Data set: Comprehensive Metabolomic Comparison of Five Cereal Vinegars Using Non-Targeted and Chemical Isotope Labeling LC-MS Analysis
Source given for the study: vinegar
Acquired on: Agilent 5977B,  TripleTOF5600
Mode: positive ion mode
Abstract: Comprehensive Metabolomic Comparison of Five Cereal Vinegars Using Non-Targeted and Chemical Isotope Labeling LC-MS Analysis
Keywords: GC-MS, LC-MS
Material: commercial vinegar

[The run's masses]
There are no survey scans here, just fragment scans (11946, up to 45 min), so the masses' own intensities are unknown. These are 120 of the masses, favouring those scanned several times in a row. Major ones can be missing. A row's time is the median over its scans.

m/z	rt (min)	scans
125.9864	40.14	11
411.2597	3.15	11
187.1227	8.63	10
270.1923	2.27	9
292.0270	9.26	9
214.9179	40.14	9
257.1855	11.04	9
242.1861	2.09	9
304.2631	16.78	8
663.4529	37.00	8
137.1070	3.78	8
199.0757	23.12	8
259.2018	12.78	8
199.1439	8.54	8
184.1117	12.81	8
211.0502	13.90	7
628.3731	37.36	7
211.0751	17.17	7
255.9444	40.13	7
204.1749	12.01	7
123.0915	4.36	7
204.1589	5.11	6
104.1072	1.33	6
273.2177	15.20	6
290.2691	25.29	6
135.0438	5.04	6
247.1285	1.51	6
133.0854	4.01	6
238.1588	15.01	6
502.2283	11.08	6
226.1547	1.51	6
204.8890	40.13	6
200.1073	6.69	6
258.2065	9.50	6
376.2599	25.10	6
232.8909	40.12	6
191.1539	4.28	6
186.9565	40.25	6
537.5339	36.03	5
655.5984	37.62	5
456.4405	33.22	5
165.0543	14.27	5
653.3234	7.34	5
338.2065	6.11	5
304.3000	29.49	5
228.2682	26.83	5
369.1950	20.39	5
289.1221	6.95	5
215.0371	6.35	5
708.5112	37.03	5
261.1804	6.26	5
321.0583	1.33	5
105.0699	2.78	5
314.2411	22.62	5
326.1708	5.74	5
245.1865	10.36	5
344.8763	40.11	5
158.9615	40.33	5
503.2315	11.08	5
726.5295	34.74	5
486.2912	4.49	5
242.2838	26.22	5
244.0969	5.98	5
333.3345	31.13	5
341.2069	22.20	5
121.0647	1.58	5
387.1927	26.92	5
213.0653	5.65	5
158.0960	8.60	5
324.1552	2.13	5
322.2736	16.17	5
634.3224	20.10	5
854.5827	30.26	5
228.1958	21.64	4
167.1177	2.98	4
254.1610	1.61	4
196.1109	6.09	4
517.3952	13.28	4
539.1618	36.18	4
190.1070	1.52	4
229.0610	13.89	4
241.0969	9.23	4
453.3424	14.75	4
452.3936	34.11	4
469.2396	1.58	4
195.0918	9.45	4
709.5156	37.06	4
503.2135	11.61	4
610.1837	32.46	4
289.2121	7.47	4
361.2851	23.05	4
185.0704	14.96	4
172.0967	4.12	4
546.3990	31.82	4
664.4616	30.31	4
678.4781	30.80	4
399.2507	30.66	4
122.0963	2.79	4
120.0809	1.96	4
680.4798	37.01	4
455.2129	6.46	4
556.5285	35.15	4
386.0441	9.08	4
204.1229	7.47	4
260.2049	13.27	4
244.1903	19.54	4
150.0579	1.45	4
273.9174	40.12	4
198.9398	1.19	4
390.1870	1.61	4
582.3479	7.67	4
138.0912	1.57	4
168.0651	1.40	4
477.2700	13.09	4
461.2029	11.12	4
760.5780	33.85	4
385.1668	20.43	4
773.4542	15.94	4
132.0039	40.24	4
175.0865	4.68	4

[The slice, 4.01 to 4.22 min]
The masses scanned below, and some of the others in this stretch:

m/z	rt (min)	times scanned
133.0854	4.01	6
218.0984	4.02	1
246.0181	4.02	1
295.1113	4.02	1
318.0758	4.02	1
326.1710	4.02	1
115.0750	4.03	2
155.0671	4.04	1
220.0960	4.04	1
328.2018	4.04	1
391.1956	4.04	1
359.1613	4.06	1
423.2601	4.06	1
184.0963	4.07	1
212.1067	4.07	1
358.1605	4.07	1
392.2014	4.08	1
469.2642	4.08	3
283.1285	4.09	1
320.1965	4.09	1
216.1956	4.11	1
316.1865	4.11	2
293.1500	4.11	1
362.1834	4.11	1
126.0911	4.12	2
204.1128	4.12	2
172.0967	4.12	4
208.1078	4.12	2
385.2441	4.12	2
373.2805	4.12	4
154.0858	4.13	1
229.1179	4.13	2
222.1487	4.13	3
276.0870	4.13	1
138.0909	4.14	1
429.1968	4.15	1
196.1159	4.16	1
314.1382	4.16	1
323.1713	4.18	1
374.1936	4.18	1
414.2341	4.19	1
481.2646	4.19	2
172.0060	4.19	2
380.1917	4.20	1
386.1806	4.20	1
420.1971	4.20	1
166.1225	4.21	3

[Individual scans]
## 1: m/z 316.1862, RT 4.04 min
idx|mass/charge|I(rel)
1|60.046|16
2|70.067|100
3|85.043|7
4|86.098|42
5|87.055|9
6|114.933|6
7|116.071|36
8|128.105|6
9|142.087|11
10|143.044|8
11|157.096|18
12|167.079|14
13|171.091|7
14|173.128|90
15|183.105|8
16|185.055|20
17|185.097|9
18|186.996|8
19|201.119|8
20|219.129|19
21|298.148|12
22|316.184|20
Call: Composition C14H26N3O5+; not identified further.
Peak assignments:
  316.184 C14H26N3O5+ precursor
  185.097 C13H13O+
  185.055 C7H9N2O4+
  173.128 C8H17N2O2+
  143.044 C5H7N2O3+
  142.087 C7H12NO2+
  116.071 C5H10NO2+
  87.055 C3H7N2O+
  86.098 C5H12N+

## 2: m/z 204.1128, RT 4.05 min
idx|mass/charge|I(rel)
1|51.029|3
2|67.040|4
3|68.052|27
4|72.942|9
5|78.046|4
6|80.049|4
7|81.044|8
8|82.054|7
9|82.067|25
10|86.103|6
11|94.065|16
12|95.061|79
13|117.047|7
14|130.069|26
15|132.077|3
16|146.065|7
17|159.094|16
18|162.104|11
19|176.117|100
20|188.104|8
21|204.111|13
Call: Composition C11H14N3O+; not identified further. A better scan would help confirm this.

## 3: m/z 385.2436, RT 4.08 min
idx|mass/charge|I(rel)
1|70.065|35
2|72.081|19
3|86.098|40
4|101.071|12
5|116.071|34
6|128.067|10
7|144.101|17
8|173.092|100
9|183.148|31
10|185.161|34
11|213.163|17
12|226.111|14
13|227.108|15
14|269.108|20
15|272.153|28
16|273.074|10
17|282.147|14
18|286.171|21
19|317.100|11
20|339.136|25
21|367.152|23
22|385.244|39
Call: Best ion formula, uncertain: C18H33N4O5+.
Chance of each structure for C18H32N4O5 [M+H]+:
  CC(C)CC(NC(=O)C(N)C(C)C)C(=O)NCC(=O)N1CCCC1C(=O)O (0.10)
  CC(C)CC(NC(=O)C(N)C(C)C)C(=O)N1CCCC1C(=O)NCC(=O)O (0.07)
  not listed (0.83)
Peak assignments:
  385.244 C18H33N4O5+ precursor
  272.153 C16H20N2O2+•
  227.108 C15H15O2+
  213.163 C16H21+
  173.092 C7H13N2O3+
  116.071 C5H10NO2+
  101.071 C4H9N2O+
  86.098 C5H12N+
  72.081 C4H10N+
  70.065 C4H8N+

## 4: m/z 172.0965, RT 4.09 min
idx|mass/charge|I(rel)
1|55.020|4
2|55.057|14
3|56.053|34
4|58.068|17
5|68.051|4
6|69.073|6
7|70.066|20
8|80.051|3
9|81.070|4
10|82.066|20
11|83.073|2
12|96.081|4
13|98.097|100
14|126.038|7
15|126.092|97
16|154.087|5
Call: Likely formula C8H13NO3 ([M+H]+, ion C8H14NO3+).
Peak assignments:
  154.087 C8H12NO2+
  126.092 C7H12NO+
  98.097 C6H12N+
  82.066 C5H8N+

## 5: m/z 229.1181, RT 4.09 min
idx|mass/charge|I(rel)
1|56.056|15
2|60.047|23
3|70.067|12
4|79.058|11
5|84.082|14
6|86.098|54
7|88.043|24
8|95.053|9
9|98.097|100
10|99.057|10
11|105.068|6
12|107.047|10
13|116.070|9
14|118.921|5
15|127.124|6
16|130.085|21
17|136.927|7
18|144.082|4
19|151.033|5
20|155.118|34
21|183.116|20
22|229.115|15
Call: Best ion formula, uncertain: C10H17N2O4+. The call may need more than this one scan.

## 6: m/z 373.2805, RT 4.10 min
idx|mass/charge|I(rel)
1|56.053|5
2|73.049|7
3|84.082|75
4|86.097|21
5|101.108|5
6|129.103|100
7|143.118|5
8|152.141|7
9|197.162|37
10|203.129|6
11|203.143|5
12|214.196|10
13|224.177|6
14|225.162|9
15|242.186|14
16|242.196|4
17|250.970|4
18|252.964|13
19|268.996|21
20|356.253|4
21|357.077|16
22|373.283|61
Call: Likely formula C18H36N4O4 ([M+H]+, ion C18H37N4O4+).

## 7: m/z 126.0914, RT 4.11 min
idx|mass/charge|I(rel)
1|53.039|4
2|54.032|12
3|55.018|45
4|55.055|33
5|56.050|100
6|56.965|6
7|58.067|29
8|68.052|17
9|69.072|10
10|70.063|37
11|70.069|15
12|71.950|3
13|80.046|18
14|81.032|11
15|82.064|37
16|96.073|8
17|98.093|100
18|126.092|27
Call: Composition C7H12NO+; not identified further. May be an in-source fragment.

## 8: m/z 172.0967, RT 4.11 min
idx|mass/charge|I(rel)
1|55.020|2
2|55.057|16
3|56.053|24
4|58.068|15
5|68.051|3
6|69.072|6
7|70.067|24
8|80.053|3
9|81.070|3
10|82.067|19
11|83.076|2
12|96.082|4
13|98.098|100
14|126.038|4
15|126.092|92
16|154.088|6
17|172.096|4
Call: Likely formula C8H13NO3 ([M+H]+, ion C8H14NO3+).
Peak assignments:
  172.096 C8H14NO3+ precursor
  154.088 C8H12NO2+
  126.092 C7H12NO+
  98.098 C6H12N+
  96.082 C6H10N+

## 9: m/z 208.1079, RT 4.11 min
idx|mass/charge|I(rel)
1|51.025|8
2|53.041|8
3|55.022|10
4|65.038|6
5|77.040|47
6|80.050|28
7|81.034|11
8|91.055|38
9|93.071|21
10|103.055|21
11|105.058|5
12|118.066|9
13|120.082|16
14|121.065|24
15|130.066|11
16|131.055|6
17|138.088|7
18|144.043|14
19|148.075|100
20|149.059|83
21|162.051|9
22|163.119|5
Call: Likely formula C10H13N3O2 ([M+H]+, ion C10H14N3O2+).
Peak assignments:
  149.059 C7H7N3O+•
  130.066 C9H8N+
  121.065 C8H9O+
  118.066 C8H8N+
  103.055 C8H7+
  93.071 C7H9+
  91.055 C7H7+
  81.034 C5H5O+
  80.050 C5H6N+
  65.038 C5H5+

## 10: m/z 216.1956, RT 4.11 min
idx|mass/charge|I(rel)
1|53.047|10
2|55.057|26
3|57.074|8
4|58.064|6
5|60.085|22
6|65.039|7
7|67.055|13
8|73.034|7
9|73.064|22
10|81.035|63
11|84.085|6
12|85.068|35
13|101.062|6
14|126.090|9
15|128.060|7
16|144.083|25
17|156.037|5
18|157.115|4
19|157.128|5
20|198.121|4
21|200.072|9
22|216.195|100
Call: Likely formula C12H25NO2 ([M+H]+, ion C12H26NO2+).

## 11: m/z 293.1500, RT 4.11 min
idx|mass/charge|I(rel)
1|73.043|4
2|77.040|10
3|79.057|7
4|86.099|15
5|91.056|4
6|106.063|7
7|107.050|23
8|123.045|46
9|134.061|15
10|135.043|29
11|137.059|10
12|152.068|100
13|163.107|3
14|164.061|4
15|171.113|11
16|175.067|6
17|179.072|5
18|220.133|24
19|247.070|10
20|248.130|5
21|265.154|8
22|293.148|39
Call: By mass alone: 123.045 C7H7O2+, 107.050 C7H7O+.

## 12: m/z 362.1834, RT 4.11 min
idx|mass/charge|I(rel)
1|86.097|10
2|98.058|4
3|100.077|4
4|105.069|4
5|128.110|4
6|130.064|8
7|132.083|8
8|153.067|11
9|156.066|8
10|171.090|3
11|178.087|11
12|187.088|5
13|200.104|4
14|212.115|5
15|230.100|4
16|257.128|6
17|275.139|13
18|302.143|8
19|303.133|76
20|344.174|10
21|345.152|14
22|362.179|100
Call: Precursor loses H2O to 344.174. By mass alone: 86.097 C5H12N+.

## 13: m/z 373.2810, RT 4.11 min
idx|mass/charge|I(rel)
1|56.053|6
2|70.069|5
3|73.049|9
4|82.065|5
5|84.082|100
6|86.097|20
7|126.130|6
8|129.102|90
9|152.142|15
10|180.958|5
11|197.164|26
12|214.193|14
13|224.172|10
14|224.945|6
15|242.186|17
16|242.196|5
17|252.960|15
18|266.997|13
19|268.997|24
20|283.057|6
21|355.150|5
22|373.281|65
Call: Likely formula C18H36N4O4 ([M+H]+, ion C18H37N4O4+).
Peak assignments:
  373.281 C18H37N4O4+ precursor
  242.186 C12H24N3O2+
  129.102 C6H13N2O+
  86.097 C5H12N+
  84.082 C5H10N+
  82.065 C5H8N+

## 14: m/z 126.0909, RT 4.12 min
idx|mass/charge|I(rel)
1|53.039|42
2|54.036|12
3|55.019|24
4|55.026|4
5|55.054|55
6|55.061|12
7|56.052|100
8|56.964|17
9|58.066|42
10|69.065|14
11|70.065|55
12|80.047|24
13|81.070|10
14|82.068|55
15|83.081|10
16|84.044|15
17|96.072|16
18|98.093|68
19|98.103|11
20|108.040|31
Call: Composition C7H12NO+; not identified further. May be an in-source fragment.

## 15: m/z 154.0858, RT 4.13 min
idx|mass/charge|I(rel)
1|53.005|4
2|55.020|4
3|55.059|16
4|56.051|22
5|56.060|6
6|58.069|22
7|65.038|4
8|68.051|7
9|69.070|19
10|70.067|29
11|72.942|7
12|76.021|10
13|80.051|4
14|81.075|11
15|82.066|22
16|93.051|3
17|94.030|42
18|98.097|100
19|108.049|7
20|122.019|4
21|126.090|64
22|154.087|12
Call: Appears at about the same time as scan 4, and together they fit one molecule, C8H13NO3, as [M+H]+ there and [M+H-H2O]+ here. The ion is then C8H12NO2+.

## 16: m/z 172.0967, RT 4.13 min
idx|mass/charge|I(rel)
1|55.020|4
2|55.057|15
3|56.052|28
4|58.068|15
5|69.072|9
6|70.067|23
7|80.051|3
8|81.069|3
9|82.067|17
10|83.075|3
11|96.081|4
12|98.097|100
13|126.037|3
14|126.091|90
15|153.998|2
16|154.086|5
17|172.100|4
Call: Likely formula C8H13NO3 ([M+H]+, ion C8H14NO3+).
Peak assignments:
  154.086 C8H12NO2+
  126.091 C7H12NO+
  98.097 C6H12N+

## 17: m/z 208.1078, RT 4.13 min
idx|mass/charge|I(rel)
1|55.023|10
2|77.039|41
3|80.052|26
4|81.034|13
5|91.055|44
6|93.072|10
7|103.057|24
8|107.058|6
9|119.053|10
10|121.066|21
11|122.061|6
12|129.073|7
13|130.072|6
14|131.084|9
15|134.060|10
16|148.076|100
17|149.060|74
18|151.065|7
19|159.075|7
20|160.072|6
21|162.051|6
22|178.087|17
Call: Likely formula C10H13N3O2 ([M+H]+, ion C10H14N3O2+).
Peak assignments:
  149.060 C9H9O2+
  148.076 C9H10NO+
  134.060 C8H8NO+
  122.061 C7H8NO+
  121.066 C8H9O+
  91.055 C7H7+
  81.034 C5H5O+
  77.039 C6H5+

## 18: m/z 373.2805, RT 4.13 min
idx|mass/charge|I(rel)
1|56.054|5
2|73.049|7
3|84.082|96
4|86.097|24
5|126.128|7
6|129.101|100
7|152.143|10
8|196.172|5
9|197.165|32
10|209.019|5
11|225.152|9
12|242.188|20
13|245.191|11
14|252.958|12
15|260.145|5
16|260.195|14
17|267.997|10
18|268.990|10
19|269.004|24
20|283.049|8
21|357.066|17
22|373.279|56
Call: By mass alone: 126.128 C8H16N+, 86.097 C5H12N+. Possible markers: 86.097 (leucine or isoleucine immonium).

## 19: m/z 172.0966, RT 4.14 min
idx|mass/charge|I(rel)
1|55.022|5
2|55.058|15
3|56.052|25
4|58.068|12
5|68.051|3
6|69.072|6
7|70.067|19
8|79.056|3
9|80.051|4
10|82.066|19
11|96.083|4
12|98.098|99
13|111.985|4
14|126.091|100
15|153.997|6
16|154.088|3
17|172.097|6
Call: Likely formula C8H13NO3 ([M+H]+, ion C8H14NO3+).
Peak assignments:
  172.097 C8H14NO3+ precursor
  126.091 C7H12NO+
  98.098 C6H12N+
  82.066 C5H8N+

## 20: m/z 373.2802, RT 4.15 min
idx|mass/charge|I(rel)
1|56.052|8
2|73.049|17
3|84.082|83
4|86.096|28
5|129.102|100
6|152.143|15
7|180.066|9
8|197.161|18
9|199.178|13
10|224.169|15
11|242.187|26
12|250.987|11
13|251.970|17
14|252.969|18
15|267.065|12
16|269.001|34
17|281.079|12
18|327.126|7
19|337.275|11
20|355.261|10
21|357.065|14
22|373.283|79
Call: Best ion formula, uncertain: C18H37N4O4+.
Chance of each structure for C18H36N4O4 [M+H]+:
  Lys-Leu-Leu, CC(C)CC(NC(=O)C(CC(C)C)NC(=O)C(N)CCCCN)C(=O)O (0.13)
  Lys-Ile-Leu, CCC(C)C(NC(=O)C(N)CCCCN)C(=O)NC(CC(C)C)C(=O)O (0.12)
  Lys-Ile-Ile, CCC(C)C(NC(=O)C(NC(=O)C(N)CCCCN)C(C)CC)C(=O)O (0.09)
  Ile-Lys-Ile, CCC(C)C(N)C(=O)NC(CCCCN)C(=O)NC(C(=O)O)C(C)CC (0.06)
  Lys-Leu-Ile, CCC(C)C(NC(=O)C(CC(C)C)NC(=O)C(N)CCCCN)C(=O)O (0.04)
  not listed (0.56)
Peak assignments:
  373.283 C18H37N4O4+ precursor
  242.187 C12H24N3O2+
  180.066 C9H10NO3+
  152.143 C10H18N+
  129.102 C6H13N2O+
  86.096 C5H12N+
  84.082 C5H10N+

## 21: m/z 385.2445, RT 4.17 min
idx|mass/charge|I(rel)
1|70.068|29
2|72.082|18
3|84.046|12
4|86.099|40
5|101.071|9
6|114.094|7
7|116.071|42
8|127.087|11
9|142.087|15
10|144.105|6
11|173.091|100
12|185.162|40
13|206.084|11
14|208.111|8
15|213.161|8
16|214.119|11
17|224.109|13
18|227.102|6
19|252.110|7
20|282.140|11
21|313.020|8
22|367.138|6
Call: Likely formula C18H32N4O5 ([M+H]+, ion C18H33N4O5+).

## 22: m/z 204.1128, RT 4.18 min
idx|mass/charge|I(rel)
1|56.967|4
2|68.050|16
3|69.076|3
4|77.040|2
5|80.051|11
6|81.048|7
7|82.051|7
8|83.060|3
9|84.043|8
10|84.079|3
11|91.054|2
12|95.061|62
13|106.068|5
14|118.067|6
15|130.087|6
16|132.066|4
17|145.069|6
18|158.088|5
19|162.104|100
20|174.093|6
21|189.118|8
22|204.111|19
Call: Likely formula C11H13N3O ([M+H]+, ion C11H14N3O+). A better scan would help confirm this.
Peak assignments:
  204.111 C11H14N3O+ precursor
  162.104 C9H12N3+
  95.061 C5H7N2+
  68.050 C4H6N+

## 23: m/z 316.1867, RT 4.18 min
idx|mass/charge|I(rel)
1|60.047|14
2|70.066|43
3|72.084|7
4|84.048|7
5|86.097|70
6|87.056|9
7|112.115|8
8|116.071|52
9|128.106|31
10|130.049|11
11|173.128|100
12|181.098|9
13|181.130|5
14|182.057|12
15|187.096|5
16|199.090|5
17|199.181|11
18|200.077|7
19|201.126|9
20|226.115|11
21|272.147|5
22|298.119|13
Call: Likely formula C14H25N3O5 ([M+H]+, ion C14H26N3O5+).
Chance of each structure for C14H25N3O5 [M+H]+:
  Ser-Ile-Pro, CCC(C)C(NC(=O)C(N)CO)C(=O)N1CCCC1C(=O)O (0.22)
  Ser-Leu-Pro, CC(C)CC(NC(=O)C(N)CO)C(=O)N1CCCC1C(=O)O (0.17)
  not listed (0.61)
Peak assignments:
  199.181 C11H23N2O+
  182.057 C9H10O4+•
  181.098 C9H13N2O2+
  173.128 C8H17N2O2+
  130.049 C5H8NO3+
  128.106 C7H14NO+
  116.071 C5H10NO2+
  87.056 C3H7N2O+
  86.097 C5H12N+
  70.066 C4H8N+

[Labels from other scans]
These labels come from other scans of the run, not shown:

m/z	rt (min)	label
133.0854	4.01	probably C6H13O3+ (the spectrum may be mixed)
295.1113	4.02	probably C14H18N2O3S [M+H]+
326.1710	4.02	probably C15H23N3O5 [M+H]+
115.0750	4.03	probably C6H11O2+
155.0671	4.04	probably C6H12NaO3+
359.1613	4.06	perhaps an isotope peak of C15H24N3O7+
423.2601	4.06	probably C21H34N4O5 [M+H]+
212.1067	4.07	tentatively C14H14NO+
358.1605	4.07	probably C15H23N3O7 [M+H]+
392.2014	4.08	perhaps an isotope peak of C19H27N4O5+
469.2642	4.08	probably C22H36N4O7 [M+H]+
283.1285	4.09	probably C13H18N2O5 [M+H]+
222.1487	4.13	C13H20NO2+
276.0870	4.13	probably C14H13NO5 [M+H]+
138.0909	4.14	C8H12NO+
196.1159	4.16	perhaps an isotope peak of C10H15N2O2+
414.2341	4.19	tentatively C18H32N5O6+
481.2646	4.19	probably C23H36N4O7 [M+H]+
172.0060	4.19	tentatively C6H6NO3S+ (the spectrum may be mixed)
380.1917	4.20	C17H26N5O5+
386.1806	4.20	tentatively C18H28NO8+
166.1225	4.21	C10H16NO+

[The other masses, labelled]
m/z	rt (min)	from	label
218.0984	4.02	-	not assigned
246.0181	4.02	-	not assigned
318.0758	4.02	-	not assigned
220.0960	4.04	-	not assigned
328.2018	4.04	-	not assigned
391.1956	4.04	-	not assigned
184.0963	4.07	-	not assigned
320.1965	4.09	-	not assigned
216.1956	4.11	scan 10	probably C12H25NO2 [M+H]+
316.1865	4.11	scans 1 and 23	probably C14H25N3O5 [M+H]+
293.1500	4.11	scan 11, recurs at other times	not assigned (perhaps background, or a peak's tail)
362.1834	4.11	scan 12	not assigned
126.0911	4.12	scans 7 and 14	probably C7H12NO+
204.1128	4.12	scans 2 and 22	probably C11H13N3O [M+H]+
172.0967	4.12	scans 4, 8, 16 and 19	probably C8H13NO3 [M+H]+
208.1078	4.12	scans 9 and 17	probably C10H13N3O2 [M+H]+
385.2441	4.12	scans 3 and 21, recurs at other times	probably C18H32N4O5 [M+H]+ (perhaps background, or a peak's tail)
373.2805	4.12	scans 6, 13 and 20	probably C18H36N4O4 [M+H]+
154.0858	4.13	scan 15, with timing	probably [M+H-H2O]+ of the molecule that gives 172.0967 (C8H13NO3)
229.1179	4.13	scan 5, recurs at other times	tentatively C10H17N2O4+ (perhaps background, or a peak's tail)
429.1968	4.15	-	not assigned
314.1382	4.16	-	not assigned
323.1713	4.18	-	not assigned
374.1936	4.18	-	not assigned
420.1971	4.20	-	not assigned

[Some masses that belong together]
- At 4.12 min, 2 masses probably come from one molecule, C8H13NO3: 172.0967 [M+H]+ and 154.0858 [M+H-H2O]+.